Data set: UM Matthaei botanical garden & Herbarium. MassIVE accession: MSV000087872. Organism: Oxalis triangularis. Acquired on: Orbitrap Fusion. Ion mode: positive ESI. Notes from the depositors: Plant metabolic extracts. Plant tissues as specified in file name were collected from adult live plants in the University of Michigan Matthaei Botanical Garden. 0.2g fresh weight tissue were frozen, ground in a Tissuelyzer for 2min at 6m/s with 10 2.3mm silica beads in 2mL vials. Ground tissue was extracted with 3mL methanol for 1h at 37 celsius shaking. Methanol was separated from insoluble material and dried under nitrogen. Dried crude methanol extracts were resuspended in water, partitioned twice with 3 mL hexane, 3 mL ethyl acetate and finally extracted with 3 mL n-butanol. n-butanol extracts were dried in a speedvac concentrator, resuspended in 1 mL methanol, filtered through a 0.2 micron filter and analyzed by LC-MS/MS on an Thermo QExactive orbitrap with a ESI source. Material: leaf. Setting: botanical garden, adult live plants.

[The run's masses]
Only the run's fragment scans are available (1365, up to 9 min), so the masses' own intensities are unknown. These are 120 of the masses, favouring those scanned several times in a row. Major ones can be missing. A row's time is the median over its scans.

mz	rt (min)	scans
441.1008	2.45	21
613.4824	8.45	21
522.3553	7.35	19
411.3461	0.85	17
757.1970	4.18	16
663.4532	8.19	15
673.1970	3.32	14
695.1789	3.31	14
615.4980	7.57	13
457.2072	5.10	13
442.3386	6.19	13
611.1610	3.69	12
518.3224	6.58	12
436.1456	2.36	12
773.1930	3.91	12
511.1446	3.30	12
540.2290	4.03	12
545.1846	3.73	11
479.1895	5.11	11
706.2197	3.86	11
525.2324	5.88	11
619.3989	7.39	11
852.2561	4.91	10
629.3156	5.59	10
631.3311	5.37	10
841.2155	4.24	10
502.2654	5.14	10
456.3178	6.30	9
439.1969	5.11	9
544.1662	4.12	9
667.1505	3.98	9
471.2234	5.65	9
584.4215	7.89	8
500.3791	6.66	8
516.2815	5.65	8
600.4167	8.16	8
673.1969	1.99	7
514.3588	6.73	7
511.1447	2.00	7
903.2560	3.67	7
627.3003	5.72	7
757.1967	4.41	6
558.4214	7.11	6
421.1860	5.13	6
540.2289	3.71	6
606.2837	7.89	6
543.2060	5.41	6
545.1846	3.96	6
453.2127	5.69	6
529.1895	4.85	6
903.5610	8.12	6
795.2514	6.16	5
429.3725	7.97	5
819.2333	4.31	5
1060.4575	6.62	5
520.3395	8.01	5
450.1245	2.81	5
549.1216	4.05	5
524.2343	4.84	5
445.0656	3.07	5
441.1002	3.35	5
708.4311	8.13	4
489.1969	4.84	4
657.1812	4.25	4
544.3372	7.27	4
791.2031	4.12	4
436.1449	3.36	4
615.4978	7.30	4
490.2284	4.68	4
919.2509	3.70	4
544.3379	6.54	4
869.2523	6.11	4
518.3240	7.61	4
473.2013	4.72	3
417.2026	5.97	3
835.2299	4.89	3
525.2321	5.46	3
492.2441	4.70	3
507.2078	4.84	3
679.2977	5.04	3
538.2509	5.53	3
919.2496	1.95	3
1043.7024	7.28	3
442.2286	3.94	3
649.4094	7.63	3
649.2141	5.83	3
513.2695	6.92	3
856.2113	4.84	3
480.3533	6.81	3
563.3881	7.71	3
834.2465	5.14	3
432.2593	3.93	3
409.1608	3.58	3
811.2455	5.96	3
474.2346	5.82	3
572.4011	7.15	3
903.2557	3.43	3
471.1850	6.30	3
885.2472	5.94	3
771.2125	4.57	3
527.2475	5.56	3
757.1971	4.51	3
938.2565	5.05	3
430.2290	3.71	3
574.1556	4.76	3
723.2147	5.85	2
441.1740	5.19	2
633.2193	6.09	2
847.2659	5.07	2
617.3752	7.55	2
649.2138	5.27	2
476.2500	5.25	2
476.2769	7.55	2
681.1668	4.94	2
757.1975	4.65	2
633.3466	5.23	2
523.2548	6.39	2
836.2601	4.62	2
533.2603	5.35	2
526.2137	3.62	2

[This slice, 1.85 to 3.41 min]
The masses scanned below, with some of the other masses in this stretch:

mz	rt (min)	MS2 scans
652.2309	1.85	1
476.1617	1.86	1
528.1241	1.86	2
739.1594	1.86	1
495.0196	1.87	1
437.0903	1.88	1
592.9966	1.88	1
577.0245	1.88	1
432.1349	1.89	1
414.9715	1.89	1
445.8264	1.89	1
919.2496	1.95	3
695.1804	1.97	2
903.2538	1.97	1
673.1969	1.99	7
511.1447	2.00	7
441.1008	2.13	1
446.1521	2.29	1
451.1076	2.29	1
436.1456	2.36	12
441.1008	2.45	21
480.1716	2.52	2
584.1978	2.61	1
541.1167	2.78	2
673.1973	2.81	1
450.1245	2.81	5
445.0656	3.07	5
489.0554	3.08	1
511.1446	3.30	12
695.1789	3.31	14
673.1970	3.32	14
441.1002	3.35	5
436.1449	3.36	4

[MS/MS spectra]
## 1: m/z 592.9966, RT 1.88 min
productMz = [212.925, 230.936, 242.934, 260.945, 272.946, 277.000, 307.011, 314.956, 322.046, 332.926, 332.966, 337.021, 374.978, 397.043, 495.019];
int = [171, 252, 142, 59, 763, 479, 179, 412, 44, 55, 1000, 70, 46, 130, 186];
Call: Likely inorganic or metal-containing ion.

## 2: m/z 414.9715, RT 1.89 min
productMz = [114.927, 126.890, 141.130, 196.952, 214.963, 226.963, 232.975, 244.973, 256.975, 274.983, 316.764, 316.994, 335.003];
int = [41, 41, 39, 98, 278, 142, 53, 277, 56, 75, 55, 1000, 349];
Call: Likely inorganic or metal-containing ion.

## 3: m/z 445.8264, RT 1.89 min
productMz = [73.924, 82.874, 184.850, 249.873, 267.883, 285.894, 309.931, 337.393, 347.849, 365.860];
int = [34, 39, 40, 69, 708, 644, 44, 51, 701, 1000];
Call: Likely inorganic or metal-containing ion.

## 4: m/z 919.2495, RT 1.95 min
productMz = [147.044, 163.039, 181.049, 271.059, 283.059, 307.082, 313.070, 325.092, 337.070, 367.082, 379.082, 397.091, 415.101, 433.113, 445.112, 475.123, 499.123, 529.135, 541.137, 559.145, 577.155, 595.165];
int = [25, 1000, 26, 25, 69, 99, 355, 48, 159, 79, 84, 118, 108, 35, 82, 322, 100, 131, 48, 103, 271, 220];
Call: The ion is C42H47O23+. Class: Flavonoids.
Annotated peaks: m/z 163.039 C9H7O3+ | m/z 307.082 C15H15O7+ | m/z 313.070 C17H13O6+ | m/z 325.092 C15H17O8+ | m/z 367.082 C20H15O7+ | m/z 379.082 C21H15O7+ | m/z 475.123 C23H23O11+ | m/z 499.123 C25H23O11+ | m/z 529.135 C26H25O12+ | m/z 541.137 C27H25O12+ | m/z 559.145 C27H27O13+ | m/z 577.155 C27H29O14+ | m/z 595.165 C27H31O15+

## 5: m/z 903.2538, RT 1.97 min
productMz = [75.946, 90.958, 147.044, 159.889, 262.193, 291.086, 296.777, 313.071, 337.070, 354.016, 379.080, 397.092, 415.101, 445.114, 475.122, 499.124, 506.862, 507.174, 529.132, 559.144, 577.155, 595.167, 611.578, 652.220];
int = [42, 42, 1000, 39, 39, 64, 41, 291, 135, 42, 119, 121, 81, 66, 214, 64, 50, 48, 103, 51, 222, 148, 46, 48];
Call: [M+H]+ of C42H46O22; a weak lead is O=C(C=Cc1ccc(O)cc1)OCC1OC(OC2C(c3c(O)cc4oc(-c5ccc(OC6OC(CO)C(O)C(O)C6O)cc5)cc(=O)c4c3O)OC(CO)C(O)C2O)C(O)C(O)C1O or something close to it. Class: Flavonoids.
Annotated peaks: m/z 147.044 C9H7O2+ | m/z 291.086 C15H15O6+ | m/z 313.071 C17H13O6+ | m/z 397.092 C21H17O8+ | m/z 445.114 C22H21O10+ | m/z 499.124 C25H23O11+ | m/z 507.174 C21H31O14+ | m/z 559.144 C27H27O13+ | m/z 577.155 C27H29O14+ | m/z 595.167 C27H31O15+
Chance of each structure for C42H46O22 [M+H]+: O=C(C=Cc1ccc(O)cc1)OCC1OC(OC2C(c3c(O)cc4oc(-c5ccc(OC6OC(CO)C(O)C(O)C6O)cc5)cc(=O)c4c3O)OC(CO)C(O)C2O)C(O)C(O)C1O (0.15) | other (0.85)

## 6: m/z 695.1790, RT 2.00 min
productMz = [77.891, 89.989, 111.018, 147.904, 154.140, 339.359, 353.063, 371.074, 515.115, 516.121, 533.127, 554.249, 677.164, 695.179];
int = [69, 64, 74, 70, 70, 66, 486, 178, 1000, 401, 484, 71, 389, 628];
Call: Precursor loses C6H10O5 to 533.127, C6H12O6 to 515.115, C12H20O10 to 371.074. No confident formula. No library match.

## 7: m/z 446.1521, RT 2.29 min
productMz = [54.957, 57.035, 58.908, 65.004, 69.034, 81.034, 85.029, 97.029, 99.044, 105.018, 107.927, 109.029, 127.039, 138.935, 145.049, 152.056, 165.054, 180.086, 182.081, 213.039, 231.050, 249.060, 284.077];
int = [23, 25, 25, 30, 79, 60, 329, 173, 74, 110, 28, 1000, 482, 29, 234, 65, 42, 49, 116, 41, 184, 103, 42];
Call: Ion C15H28NO14+, likely [M+NH4]+ of C15H24O14; structure open. Class: Organooxygen compounds.
Annotated peaks: m/z 69.034 C4H5O+ | m/z 81.034 C5H5O+ | m/z 85.029 C4H5O2+ | m/z 97.029 C5H5O2+ | m/z 99.044 C5H7O2+ | m/z 105.018 C3H5O4+ | m/z 109.029 C6H5O2+ | m/z 127.039 C6H7O3+ | m/z 145.049 C6H9O4+ | m/z 152.056 C4H10NO5+ | m/z 165.054 C9H9O3+ | m/z 182.081 C9H12NO3+ | m/z 231.050 C9H11O7+ | m/z 284.077 C12H14NO7+

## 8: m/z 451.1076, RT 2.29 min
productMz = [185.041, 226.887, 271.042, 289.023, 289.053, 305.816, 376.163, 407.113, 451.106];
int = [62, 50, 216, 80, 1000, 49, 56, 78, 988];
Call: Elutes with scan 7, and the two masses fit one molecule, C15H24O14, as [M+NH4]+ there and [M+Na]+ here. The ion is then C15H24NaO14+.
Annotated peaks: m/z 271.042 C9H12NaO8+ | m/z 289.053 C9H14NaO9+ | m/z 451.106 C15H24NaO14+ (precursor)

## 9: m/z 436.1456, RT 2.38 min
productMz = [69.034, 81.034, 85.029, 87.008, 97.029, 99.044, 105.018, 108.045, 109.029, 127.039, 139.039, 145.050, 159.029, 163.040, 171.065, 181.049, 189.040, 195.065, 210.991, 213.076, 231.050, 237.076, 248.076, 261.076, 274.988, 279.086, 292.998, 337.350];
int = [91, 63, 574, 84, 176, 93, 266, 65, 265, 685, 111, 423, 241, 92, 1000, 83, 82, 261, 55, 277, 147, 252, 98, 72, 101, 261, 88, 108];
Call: The ion is C17H26NO12+. Class: Organooxygen compounds.
Annotated peaks: m/z 69.034 C4H5O+ | m/z 81.034 C5H5O+ | m/z 85.029 C4H5O2+ | m/z 87.008 C3H3O3+ | m/z 97.029 C5H5O2+ | m/z 99.044 C5H7O2+ | m/z 105.018 C3H5O4+ | m/z 109.029 C6H5O2+ | m/z 127.039 C6H7O3+ | m/z 139.039 C7H7O3+ | m/z 145.050 C6H9O4+ | m/z 159.029 C6H7O5+ | m/z 163.040 C9H7O3+ | m/z 171.065 C8H11O4+ | m/z 189.040 C7H9O6+ | m/z 195.065 C10H11O4+ | m/z 213.076 C10H13O5+ | m/z 231.050 C9H11O7+ | m/z 237.076 C12H13O5+ | m/z 248.076 C9H14NO7+ | m/z 261.076 C14H13O5+ | m/z 279.086 C14H15O6+

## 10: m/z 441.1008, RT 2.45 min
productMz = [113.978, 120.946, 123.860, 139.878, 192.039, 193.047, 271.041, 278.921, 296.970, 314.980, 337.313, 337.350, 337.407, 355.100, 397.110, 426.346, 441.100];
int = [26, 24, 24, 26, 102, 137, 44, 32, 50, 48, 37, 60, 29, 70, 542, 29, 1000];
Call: Ion C17H22NaO12+, likely [M+Na]+ of C17H22O12; structure open. Class: Organooxygen compounds. This ion alone may not settle the call.
Annotated peaks: m/z 192.039 C8H9NaO4+• | m/z 355.100 C14H20NaO9+ loss of C3H2O3 | m/z 397.110 C16H22NaO10+ loss of CO2 | m/z 441.100 C17H22NaO12+ (precursor)

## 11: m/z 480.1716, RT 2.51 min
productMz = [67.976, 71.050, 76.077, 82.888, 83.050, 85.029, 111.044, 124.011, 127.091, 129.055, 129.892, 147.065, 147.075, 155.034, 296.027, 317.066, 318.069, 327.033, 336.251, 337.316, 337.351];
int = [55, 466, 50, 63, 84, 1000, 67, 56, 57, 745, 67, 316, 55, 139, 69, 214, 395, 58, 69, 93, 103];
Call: The ion is C19H30NO13+. Class: Organooxygen compounds.
Annotated peaks: m/z 71.050 C4H7O+ | m/z 83.050 C5H7O+ | m/z 85.029 C4H5O2+ | m/z 111.044 C6H7O2+ | m/z 129.055 C6H9O3+ | m/z 147.065 C6H11O4+ | m/z 155.034 C7H7O4+ | m/z 317.066 C16H13O7+ | m/z 318.069 C8H16NO12+

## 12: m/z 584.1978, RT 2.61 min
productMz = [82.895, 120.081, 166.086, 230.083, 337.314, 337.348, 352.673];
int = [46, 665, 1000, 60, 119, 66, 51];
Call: Candidate ion formulas, none certain: C26H34NO14+ 0.71. If right, neutral C26H30O14, [M+NH4]+. Assuming C26H34NO14+: assigned product ions: 230.083 C13H12NO3+, 166.086 C9H12NO2+. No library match.

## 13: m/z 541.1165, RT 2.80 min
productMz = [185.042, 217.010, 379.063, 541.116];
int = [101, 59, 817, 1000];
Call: Ion C21H26NaO15+, likely [M+Na]+ of C21H26O15; structure open.
Annotated peaks: m/z 185.042 C6H10NaO5+ | m/z 379.063 C15H16NaO10+ | m/z 541.116 C21H26NaO15+ (precursor)

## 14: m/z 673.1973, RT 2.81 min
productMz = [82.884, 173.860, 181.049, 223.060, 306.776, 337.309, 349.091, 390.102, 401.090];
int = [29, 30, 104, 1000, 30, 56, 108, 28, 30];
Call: Formula C29H36O18 ([M+H]+), rings plus double bonds: 12. No structure assigned.
Annotated peaks: m/z 181.049 C9H9O4+ | m/z 223.060 C11H11O5+ | m/z 349.091 C17H17O8+

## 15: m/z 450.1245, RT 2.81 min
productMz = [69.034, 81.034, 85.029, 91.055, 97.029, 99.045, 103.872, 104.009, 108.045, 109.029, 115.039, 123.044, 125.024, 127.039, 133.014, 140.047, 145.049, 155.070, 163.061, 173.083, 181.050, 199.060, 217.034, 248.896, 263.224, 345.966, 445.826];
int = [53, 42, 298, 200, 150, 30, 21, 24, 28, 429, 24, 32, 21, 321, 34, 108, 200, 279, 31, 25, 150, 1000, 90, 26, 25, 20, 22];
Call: The ion is C17H24NO13+. Class: Tannins.
Annotated peaks: m/z 69.034 C4H5O+ | m/z 81.034 C5H5O+ | m/z 85.029 C4H5O2+ | m/z 91.055 C7H7+ | m/z 97.029 C5H5O2+ | m/z 109.029 C6H5O2+ | m/z 127.039 C6H7O3+ | m/z 140.047 C7H8O3+• | m/z 145.049 C6H9O4+ | m/z 155.070 C8H11O3+ | m/z 181.050 C9H9O4+ | m/z 199.060 C9H11O5+ | m/z 217.034 C8H9O7+

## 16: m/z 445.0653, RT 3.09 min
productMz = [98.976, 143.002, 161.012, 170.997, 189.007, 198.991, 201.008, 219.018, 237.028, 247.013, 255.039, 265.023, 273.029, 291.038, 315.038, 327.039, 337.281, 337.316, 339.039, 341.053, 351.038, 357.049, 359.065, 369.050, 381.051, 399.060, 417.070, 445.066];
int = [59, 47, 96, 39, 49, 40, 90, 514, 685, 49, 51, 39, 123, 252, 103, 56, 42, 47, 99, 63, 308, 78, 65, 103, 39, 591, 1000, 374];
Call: Likely metal adduct ion.

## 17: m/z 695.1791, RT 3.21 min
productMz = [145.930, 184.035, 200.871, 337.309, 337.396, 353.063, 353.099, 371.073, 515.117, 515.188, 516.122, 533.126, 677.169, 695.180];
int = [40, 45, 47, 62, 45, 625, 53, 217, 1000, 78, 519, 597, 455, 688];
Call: Best ion formula, uncertain: C29H36NaO18+.
Annotated peaks: m/z 353.063 C17H14NaO7+ | m/z 353.099 C18H18NaO6+ | m/z 515.117 C23H24NaO12+ | m/z 533.126 C23H26NaO13+ | m/z 677.169 C29H34NaO17+ loss of H2O | m/z 695.180 C29H36NaO18+ (precursor)

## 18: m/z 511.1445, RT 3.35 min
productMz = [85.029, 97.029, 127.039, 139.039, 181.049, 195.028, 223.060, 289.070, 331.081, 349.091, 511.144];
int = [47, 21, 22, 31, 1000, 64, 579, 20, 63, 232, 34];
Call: Ion C23H27O13+, likely [M+H]+ of C23H26O13; structure open.
Annotated peaks: m/z 85.029 C4H5O2+ | m/z 181.049 C9H9O4+ | m/z 223.060 C11H11O5+ | m/z 331.081 C17H15O7+ | m/z 349.091 C17H17O8+ | m/z 511.144 C23H27O13+ (precursor)
Chance of each structure for C23H26O13 [M+H]+: COc1cc(C(=O)C(=Cc2c(O)cc(O)cc2O)OC2OC(CO)C(O)C(O)C2O)cc(OC)c1O (0.10) | other (0.90)

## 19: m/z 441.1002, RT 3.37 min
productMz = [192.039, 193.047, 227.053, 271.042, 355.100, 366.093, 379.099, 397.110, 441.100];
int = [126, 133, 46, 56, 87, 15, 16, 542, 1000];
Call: Ion C17H22NaO12+, likely [M+Na]+ of C17H22O12; structure open. Class: Organooxygen compounds.
Annotated peaks: m/z 192.039 C8H9NaO4+• | m/z 193.047 C8H10NaO4+ | m/z 227.053 C8H12NaO6+ | m/z 271.042 C9H12NaO8+ | m/z 355.100 C14H20NaO9+ loss of C3H2O3 | m/z 397.110 C16H22NaO10+ loss of CO2 | m/z 441.100 C17H22NaO12+ (precursor)
Chance of each structure for C17H22O12 [M+Na]+: COc1cc(O)cc(OC)c1OC1OC(COC(=O)CC(=O)O)C(O)C(O)C1O (in silico) (0.13) | COc1cc(OC2OC(COC(=O)CC(=O)O)C(O)C(O)C2O)cc(OC)c1O (in silico) (0.11) | other (0.76)

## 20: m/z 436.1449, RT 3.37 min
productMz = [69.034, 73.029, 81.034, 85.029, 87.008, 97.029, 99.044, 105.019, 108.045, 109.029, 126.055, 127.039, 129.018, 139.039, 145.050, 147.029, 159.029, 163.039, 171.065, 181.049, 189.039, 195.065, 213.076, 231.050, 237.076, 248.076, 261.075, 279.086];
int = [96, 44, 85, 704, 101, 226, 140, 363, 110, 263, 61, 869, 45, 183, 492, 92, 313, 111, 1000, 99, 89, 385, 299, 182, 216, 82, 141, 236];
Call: Comes out with scan 19, and the two masses fit one molecule, C17H22O12, as [M+Na]+ there and [M+NH4]+ here. That would make the ion C17H26NO12+.
Annotated peaks: m/z 69.034 C4H5O+ | m/z 73.029 C3H5O2+ | m/z 81.034 C5H5O+ | m/z 85.029 C4H5O2+ | m/z 87.008 C3H3O3+ | m/z 97.029 C5H5O2+ | m/z 99.044 C5H7O2+ | m/z 105.019 C3H5O4+ | m/z 109.029 C6H5O2+ | m/z 127.039 C6H7O3+ | m/z 129.018 C5H5O4+ | m/z 139.039 C7H7O3+ | m/z 145.050 C6H9O4+ | m/z 147.029 C5H7O5+ | m/z 159.029 C6H7O5+ | m/z 163.039 C9H7O3+ | m/z 171.065 C8H11O4+ | m/z 181.049 C9H9O4+ | m/z 189.039 C7H9O6+ | m/z 195.065 C10H11O4+ | m/z 213.076 C10H13O5+ | m/z 231.050 C9H11O7+ | m/z 237.076 C12H13O5+ | m/z 248.076 C9H14NO7+ | m/z 261.075 C14H13O5+ | m/z 279.086 C14H15O6+

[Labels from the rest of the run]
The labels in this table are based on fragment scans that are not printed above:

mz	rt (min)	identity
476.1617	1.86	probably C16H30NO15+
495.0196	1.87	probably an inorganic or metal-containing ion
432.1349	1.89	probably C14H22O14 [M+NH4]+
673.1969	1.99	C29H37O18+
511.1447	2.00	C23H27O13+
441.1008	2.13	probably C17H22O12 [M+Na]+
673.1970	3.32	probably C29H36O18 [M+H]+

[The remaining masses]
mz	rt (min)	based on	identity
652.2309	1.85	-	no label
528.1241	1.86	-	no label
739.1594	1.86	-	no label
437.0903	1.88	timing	probably [M+Na]+ of the molecule that gives 432.1349 (C14H22O14)
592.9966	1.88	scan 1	probably an inorganic or metal-containing ion
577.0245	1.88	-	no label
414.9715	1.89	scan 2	probably an inorganic or metal-containing ion
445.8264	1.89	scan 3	probably an inorganic or metal-containing ion
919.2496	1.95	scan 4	C42H47O23+
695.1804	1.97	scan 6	no label
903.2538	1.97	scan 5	tentatively O=C(C=Cc1ccc(O)cc1)OCC1OC(OC2C(c3c(O)cc4oc(-c5ccc(OC6OC(CO)C(O)C(O)C6O)cc5)cc(=O)c4c3O)OC(CO)C(O)C2O)C(O)C(O)C1O or an isomer, C42H46O22 [M+H]+
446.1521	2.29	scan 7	probably C15H24O14 [M+NH4]+
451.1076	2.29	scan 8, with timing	probably [M+Na]+ of the molecule that gives 446.1521 (C15H24O14)
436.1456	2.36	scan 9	C17H26NO12+
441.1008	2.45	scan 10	probably C17H22O12 [M+Na]+
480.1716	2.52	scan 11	C19H30NO13+
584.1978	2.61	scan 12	no label
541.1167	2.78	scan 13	probably C21H26O15 [M+Na]+
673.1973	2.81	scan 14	probably C29H36O18 [M+H]+
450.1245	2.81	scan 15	C17H24NO13+
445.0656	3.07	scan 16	probably a metal adduct ion
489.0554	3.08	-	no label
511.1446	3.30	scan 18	probably C23H26O13 [M+H]+
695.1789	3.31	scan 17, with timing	probably [M+Na]+ of the molecule that gives 673.1970 (C29H36O18)
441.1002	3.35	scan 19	probably C17H22O12 [M+Na]+
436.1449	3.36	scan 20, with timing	probably [M+NH4]+ of the molecule that gives 441.1002 (C17H22O12)

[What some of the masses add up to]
- At 1.89 min, 2 masses probably come from one molecule, C14H22O14: 432.1349 [M+NH4]+ and 437.0903 [M+Na]+.
- At 2.29 min, 2 masses probably come from one molecule, C15H24O14: 446.1521 [M+NH4]+ and 451.1076 [M+Na]+.
- At 3.32 min, 2 masses probably come from one molecule, C29H36O18: 673.1970 [M+H]+ and 695.1789 [M+Na]+.
- At 3.35 min, 2 masses probably come from one molecule, C17H22O12: 441.1002 [M+Na]+ and 436.1449 [M+NH4]+.